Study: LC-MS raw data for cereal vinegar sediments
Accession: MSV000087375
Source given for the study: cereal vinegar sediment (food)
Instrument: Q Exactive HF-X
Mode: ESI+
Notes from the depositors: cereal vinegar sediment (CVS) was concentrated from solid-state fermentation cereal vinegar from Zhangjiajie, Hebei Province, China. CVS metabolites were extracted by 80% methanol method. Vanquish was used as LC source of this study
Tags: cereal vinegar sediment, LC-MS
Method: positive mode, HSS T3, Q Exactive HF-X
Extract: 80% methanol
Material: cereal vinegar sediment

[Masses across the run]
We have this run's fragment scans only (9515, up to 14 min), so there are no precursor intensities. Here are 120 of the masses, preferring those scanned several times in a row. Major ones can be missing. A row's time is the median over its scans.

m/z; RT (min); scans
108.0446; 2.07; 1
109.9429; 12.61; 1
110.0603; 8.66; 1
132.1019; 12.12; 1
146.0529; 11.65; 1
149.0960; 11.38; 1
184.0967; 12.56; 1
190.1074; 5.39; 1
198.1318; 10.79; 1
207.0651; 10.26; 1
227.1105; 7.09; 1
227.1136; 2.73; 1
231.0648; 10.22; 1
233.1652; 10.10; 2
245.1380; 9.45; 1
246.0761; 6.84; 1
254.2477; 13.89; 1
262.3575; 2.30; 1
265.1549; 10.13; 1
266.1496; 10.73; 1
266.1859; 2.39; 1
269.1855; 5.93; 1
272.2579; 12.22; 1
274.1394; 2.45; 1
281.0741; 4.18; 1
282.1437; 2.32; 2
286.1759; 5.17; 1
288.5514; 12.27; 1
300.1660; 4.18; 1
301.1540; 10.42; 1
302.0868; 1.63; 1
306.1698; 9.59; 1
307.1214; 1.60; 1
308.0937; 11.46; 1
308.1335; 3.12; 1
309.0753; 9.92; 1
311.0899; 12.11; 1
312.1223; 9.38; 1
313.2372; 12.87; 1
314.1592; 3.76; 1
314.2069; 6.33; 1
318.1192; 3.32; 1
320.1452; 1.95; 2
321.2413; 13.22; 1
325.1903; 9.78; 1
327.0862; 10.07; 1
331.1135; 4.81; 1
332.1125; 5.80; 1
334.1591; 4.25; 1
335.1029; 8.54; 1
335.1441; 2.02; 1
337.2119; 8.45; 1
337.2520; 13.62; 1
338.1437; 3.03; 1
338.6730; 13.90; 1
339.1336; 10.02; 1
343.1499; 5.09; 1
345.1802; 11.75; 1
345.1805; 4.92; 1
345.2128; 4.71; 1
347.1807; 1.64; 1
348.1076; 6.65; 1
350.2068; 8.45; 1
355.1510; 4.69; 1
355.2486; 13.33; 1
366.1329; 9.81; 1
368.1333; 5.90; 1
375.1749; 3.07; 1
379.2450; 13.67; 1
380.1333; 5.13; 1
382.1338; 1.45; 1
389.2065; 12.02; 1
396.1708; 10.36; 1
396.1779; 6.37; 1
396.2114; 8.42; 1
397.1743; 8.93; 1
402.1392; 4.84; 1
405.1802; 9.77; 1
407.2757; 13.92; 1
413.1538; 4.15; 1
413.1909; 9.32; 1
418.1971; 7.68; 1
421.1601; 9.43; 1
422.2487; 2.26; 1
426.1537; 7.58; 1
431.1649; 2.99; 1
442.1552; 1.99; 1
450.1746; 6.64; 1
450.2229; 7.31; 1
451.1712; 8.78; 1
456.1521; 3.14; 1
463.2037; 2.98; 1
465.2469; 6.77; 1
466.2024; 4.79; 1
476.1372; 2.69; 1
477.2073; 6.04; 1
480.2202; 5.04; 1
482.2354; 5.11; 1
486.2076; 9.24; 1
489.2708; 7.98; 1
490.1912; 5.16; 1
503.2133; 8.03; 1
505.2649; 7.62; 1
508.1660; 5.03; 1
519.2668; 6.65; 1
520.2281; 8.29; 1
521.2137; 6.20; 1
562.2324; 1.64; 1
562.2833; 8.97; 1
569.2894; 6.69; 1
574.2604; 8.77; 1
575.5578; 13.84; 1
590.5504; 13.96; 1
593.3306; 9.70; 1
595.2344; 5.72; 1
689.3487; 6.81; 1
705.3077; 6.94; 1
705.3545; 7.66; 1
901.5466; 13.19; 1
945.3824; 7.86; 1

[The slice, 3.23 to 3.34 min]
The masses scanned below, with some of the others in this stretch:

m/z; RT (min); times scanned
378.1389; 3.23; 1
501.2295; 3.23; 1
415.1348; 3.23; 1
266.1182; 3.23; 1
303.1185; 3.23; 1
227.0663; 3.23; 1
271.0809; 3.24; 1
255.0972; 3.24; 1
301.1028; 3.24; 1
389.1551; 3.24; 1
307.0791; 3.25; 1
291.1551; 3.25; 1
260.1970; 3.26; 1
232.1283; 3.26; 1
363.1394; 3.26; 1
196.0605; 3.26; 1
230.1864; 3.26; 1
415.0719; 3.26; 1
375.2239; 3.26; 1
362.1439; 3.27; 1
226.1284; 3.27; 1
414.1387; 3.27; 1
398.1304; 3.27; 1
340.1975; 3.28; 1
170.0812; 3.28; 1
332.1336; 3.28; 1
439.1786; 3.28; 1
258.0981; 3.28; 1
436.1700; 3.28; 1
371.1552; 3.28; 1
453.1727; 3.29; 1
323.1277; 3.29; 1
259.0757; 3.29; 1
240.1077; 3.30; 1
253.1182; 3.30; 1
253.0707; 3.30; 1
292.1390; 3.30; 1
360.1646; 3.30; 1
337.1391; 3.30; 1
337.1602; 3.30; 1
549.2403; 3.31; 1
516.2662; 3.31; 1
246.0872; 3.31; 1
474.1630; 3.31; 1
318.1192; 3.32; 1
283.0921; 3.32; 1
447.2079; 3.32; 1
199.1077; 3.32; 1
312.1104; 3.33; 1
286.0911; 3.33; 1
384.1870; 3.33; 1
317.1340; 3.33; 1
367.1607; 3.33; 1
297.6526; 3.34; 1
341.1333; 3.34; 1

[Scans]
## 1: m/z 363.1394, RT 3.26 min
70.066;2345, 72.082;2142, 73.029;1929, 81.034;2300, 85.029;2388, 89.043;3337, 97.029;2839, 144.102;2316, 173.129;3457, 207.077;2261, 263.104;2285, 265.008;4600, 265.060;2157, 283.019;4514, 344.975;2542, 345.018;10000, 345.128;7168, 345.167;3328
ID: C14H23N2O9+; most likely C14H22N2O9 as [M+H]+. No structure assigned. (p = 0.89) Class: Diazines. This scan alone may not settle the call.

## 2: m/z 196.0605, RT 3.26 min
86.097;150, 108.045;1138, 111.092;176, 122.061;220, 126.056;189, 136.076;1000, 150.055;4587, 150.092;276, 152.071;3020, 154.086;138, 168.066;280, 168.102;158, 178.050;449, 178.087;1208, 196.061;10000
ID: Assigned ions: 152.071 C8H10NO2+, 150.055 C8H8NO2+. Ion formula C9H10NO4+; adduct and structure open. (p = 1.00)

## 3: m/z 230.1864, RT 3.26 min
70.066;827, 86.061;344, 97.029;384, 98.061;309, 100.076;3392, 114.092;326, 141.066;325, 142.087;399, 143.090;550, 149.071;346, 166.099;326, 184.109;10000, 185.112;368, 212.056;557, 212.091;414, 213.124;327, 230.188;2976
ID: Assigned ions: 100.076 C5H10NO+, 70.066 C4H8N+. Ion formula probably C11H24N3O2+.

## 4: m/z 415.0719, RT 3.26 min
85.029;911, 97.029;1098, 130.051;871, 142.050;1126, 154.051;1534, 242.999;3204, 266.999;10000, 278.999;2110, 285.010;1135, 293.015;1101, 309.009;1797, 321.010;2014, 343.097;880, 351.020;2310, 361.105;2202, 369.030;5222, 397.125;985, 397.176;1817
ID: Small ions: 154.051 C7H8NO3+, 142.050 C6H8NO3+, 130.051 C5H8NO3+, 97.029 C5H5O2+, 85.029 C4H5O2+. No formula scored well. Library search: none.

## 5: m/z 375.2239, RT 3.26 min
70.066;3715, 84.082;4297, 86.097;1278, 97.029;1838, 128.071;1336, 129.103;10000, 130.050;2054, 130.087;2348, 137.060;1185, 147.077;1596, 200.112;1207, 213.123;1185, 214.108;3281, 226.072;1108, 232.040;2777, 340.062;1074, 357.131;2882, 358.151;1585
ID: Small ions: 130.087 C6H12NO2+, 130.050 C5H8NO3+, 129.103 C6H13N2O+, 84.082 C5H10N+, 70.066 C4H8N+. No formula scored well. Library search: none.

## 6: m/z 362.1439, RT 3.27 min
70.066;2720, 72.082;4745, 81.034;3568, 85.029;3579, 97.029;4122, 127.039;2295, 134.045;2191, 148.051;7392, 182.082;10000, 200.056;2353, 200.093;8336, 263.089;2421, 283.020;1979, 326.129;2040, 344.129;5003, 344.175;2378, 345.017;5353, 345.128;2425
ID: Precursor loses C6H10O5 to 200.093, C6H12O6 to 182.082. Ion formula probably C15H24NO9+. This ion alone may not settle the call. (p = 0.81)

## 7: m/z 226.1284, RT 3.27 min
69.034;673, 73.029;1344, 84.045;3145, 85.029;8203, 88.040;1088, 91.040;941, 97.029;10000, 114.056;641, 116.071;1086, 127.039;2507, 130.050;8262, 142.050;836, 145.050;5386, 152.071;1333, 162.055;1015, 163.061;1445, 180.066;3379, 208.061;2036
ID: Assigned product ions: 145.050 C6H9O4+, 97.029 C5H5O2+, 85.029 C4H5O2+. Ion formula C8H20NO6+; adduct and structure open. (p = 0.98)

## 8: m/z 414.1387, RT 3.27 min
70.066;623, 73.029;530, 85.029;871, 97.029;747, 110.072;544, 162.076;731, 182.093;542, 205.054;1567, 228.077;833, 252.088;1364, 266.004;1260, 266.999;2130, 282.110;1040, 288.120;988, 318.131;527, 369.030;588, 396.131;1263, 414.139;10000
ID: Precursor loses H2O to 396.131. Formula candidates: C18H23F2N3O4P+ 0.81. The first would be C18H22F2N3O4P as [M+H]+. Under C18H23F2N3O4P+: fragments: 396.131 C18H21F2N3O3P+, 288.120 C17H16F2NO+, 266.999 C10H5FN2O4P+, 70.066 C4H8N+. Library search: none.

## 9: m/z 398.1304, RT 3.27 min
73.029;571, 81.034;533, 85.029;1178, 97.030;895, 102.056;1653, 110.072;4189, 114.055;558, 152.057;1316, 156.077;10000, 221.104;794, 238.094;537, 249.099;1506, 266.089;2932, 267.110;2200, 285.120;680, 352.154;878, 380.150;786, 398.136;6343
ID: Precursor loses C5H8O4 to 266.089. Formula candidates: C15H20N5O8+ 0.73. The first would be C15H19N5O8 as [M+H]+. Under C15H20N5O8+: assigned ions: 267.110 C11H15N4O4+, 156.077 C6H10N3O2+, 110.072 C5H8N3+. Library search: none.

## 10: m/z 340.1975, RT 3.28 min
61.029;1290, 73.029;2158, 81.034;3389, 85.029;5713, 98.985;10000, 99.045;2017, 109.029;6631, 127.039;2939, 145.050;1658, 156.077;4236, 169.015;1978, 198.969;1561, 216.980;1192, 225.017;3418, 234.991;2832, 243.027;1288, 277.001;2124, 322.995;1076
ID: Small ions: 156.077 C6H10N3O2+, 127.039 C6H7O3+, 109.029 C6H5O2+, 85.029 C4H5O2+, 81.034 C5H5O+. No formula scored well. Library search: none.

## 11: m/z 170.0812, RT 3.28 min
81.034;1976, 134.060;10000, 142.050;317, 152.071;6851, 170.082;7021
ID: Fragment formulas: 152.071 C8H10NO2+, 134.060 C8H8NO+, 81.034 C5H5O+. Ion formula C8H12NO3+; adduct and structure open. (p = 1.00)

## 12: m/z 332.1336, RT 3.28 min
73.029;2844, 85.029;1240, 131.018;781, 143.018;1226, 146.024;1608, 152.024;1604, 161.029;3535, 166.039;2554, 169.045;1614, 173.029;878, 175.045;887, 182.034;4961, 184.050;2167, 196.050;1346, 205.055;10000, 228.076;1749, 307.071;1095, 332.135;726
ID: Ion formula probably C14H22NO8+. This scan alone may not settle the call. Some main peaks are unassigned, so the spectrum may be mixed.

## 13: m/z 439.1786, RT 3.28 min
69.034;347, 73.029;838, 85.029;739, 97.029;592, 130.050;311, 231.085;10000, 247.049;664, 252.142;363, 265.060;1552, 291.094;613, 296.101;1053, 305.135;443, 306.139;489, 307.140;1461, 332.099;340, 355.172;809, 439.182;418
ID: C16H32NaO12+; most likely C8H16O6 as [2M+Na]+. No structure assigned. This ion alone may not settle the call. (p = 0.80)

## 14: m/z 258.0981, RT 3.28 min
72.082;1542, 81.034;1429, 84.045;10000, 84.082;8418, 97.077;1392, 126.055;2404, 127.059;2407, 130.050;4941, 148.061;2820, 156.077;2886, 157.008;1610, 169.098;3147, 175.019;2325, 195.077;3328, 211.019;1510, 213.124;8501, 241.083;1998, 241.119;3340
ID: Precursor loses C5H8O4 to 126.055. Small ions: 156.077 C6H10N3O2+, 148.061 C5H10NO4+, 130.050 C5H8NO3+, 84.082 C5H10N+, 84.045 C4H6NO+. No formula scored well. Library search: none.

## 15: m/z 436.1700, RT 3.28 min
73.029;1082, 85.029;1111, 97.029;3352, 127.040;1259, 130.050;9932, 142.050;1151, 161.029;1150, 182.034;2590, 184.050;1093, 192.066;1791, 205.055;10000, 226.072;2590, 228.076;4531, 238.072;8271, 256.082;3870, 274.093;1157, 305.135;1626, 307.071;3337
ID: Small ions: 142.050 C6H8NO3+, 130.050 C5H8NO3+, 127.040 C6H7O3+, 97.029 C5H5O2+, 85.029 C4H5O2+. No formula scored well. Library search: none.

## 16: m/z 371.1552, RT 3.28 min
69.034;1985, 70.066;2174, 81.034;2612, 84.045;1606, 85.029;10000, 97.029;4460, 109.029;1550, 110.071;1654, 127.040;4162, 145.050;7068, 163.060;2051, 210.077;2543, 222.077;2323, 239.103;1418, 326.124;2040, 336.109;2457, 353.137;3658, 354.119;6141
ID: Small ions: 145.050 C6H9O4+, 127.040 C6H7O3+, 97.029 C5H5O2+, 85.029 C4H5O2+, 81.034 C5H5O+. No formula scored well. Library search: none.

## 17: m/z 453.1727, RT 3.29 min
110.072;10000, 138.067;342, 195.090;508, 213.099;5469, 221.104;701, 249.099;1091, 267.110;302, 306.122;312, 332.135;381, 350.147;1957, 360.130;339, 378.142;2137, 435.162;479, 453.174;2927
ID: Assigned product ions: 378.142 C16H20N5O6+, 350.147 C15H20N5O5+, 221.104 C10H13N4O2+, 213.099 C8H13N4O3+, 110.072 C5H8N3+. C18H25N6O8+; most likely C18H24N6O8 as [M+H]+. No structure assigned. (p = 0.93). Class: Polypeptides.
Structure candidates, most likely first:
- O=C(O)CCC(NC(=O)C1CCC(=O)N1)C(=O)NC(Cc1cnc[nH]1)C(=O)NCC(=O)O as [M+H]+ (in silico): 0.17
- NC(CCC(=O)O)C(=O)NC(CCC(=O)O)C(=O)NC(Cc1cnc[nH]1)C(=O)NCC(=O)O as [M+H-H2O]+ (in silico): 0.03
- none of these: 0.80

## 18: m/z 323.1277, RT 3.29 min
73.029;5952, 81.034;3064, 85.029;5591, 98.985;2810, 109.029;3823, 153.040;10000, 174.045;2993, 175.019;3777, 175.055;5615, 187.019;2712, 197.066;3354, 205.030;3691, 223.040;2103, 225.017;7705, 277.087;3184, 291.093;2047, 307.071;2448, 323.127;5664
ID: Precursor loses C2H6O to 277.087. Small ions: 109.029 C6H5O2+, 85.029 C4H5O2+, 81.034 C5H5O+, 73.029 C3H5O2+. No formula scored well. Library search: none.

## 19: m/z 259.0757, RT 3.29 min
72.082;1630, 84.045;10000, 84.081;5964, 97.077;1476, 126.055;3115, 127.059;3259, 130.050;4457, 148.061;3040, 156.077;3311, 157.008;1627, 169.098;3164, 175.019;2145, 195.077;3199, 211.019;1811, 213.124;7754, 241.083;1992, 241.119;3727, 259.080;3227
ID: Small ions: 130.050 C5H8NO3+, 126.055 C6H8NO2+, 84.081 C5H10N+, 84.045 C4H6NO+, 72.082 C4H10N+. No formula scored well. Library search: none.

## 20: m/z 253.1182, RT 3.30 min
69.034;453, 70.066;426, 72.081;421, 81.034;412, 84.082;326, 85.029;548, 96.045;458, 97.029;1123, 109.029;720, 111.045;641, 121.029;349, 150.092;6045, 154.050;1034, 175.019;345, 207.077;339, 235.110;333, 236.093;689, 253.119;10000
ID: Fragment formulas: 154.050 C7H8NO3+, 150.092 C9H12NO+, 109.029 C6H5O2+, 97.029 C5H5O2+. Ion formula C12H17N2O4+; adduct and structure open. (p = 0.99)

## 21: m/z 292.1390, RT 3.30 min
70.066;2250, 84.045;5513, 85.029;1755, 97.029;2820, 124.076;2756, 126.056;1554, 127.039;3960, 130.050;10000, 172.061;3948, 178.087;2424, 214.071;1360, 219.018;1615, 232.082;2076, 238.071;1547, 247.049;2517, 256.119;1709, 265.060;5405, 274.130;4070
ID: Assigned ions: 274.130 C12H20NO6+, 130.050 C5H8NO3+, 84.045 C4H6NO+. Ion formula C12H22NO7+; adduct and structure open. (p = 0.99)

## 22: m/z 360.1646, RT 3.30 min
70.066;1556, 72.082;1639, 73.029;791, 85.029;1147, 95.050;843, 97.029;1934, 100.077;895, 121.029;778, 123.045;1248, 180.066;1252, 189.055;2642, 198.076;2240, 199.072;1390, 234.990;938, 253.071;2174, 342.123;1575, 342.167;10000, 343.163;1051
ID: Small ions: 123.045 C7H7O2+, 97.029 C5H5O2+, 85.029 C4H5O2+, 72.082 C4H10N+, 70.066 C4H8N+. No formula scored well. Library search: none.

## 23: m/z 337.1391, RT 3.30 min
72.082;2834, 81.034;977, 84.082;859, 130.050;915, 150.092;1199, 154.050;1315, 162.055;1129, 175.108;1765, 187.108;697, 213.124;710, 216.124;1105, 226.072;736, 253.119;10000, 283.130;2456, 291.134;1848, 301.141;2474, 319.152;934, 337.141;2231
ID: Fragment formulas: 283.130 C13H19N2O5+, 253.119 C12H17N2O4+, 72.082 C4H10N+. Ion formula probably C16H21N2O6+. (p = 0.87)

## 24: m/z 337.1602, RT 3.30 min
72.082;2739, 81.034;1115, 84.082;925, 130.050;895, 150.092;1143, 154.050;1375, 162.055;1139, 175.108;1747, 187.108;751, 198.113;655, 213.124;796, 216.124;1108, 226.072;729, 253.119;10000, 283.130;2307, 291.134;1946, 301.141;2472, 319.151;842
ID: Peaks explained: 301.141 C13H21N2O6+, 253.119 C12H17N2O4+, 72.082 C4H10N+. C13H25N2O8+; most likely C13H24N2O8 as [M+H]+. No structure assigned. (p = 0.99)

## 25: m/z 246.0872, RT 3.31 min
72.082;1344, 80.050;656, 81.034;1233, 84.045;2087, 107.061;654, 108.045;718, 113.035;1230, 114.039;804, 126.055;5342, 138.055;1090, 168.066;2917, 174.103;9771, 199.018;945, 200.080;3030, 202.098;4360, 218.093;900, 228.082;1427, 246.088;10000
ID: Assigned ions: 202.098 C11H12N3O+, 174.103 C10H12N3+, 168.066 C8H10NO3+, 126.055 C6H8NO2+. Ion formula probably C12H12N3O3+. (p = 0.72)

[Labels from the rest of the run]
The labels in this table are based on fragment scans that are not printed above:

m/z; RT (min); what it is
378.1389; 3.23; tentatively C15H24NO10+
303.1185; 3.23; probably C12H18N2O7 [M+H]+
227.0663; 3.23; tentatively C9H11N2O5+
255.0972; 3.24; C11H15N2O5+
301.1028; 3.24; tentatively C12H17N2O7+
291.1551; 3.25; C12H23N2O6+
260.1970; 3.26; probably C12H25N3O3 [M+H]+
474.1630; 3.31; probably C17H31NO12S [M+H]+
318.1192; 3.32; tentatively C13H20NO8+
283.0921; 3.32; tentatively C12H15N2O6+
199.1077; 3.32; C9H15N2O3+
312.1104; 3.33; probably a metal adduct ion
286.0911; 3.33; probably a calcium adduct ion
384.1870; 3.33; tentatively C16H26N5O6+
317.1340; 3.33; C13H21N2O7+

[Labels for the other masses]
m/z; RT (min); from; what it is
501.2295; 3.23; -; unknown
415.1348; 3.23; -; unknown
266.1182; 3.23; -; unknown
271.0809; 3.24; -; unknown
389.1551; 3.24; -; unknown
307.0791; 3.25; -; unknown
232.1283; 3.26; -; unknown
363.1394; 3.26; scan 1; probably C14H22N2O9 [M+H]+
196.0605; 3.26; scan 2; C9H10NO4+
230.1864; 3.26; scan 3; tentatively C11H24N3O2+
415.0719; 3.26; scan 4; unknown
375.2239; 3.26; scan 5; unknown
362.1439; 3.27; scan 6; tentatively C15H24NO9+
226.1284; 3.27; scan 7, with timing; probably [M+NH4]+ of the molecule that gives 439.1786 (C8H16O6)
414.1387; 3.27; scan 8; unknown
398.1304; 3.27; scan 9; unknown
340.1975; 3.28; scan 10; unknown
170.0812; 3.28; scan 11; C8H12NO3+
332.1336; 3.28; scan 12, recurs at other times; tentatively C14H22NO8+ (the spectrum may be mixed) (perhaps background, or a peak's tail)
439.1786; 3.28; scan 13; probably C8H16O6 [2M+Na]+
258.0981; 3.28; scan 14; unknown
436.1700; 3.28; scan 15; unknown
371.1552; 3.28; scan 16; unknown
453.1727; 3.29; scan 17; probably C18H24N6O8 [M+H]+
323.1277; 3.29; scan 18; unknown
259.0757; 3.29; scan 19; unknown
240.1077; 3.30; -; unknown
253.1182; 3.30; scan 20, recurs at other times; C12H17N2O4+ (perhaps background, or a peak's tail)
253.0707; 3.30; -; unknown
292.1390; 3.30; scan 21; C12H22NO7+
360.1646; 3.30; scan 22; unknown
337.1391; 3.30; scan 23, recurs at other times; tentatively C16H21N2O6+ (perhaps background, or a peak's tail)
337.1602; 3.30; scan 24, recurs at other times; probably C13H24N2O8 [M+H]+ (perhaps background, or a peak's tail)
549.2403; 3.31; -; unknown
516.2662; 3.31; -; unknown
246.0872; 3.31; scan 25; tentatively C12H12N3O3+
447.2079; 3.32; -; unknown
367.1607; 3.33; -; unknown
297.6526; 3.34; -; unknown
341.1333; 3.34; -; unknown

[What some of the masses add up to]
- At 3.28 min, 2 masses probably come from one molecule, C8H16O6: 439.1786 [2M+Na]+ and 226.1284 [M+NH4]+.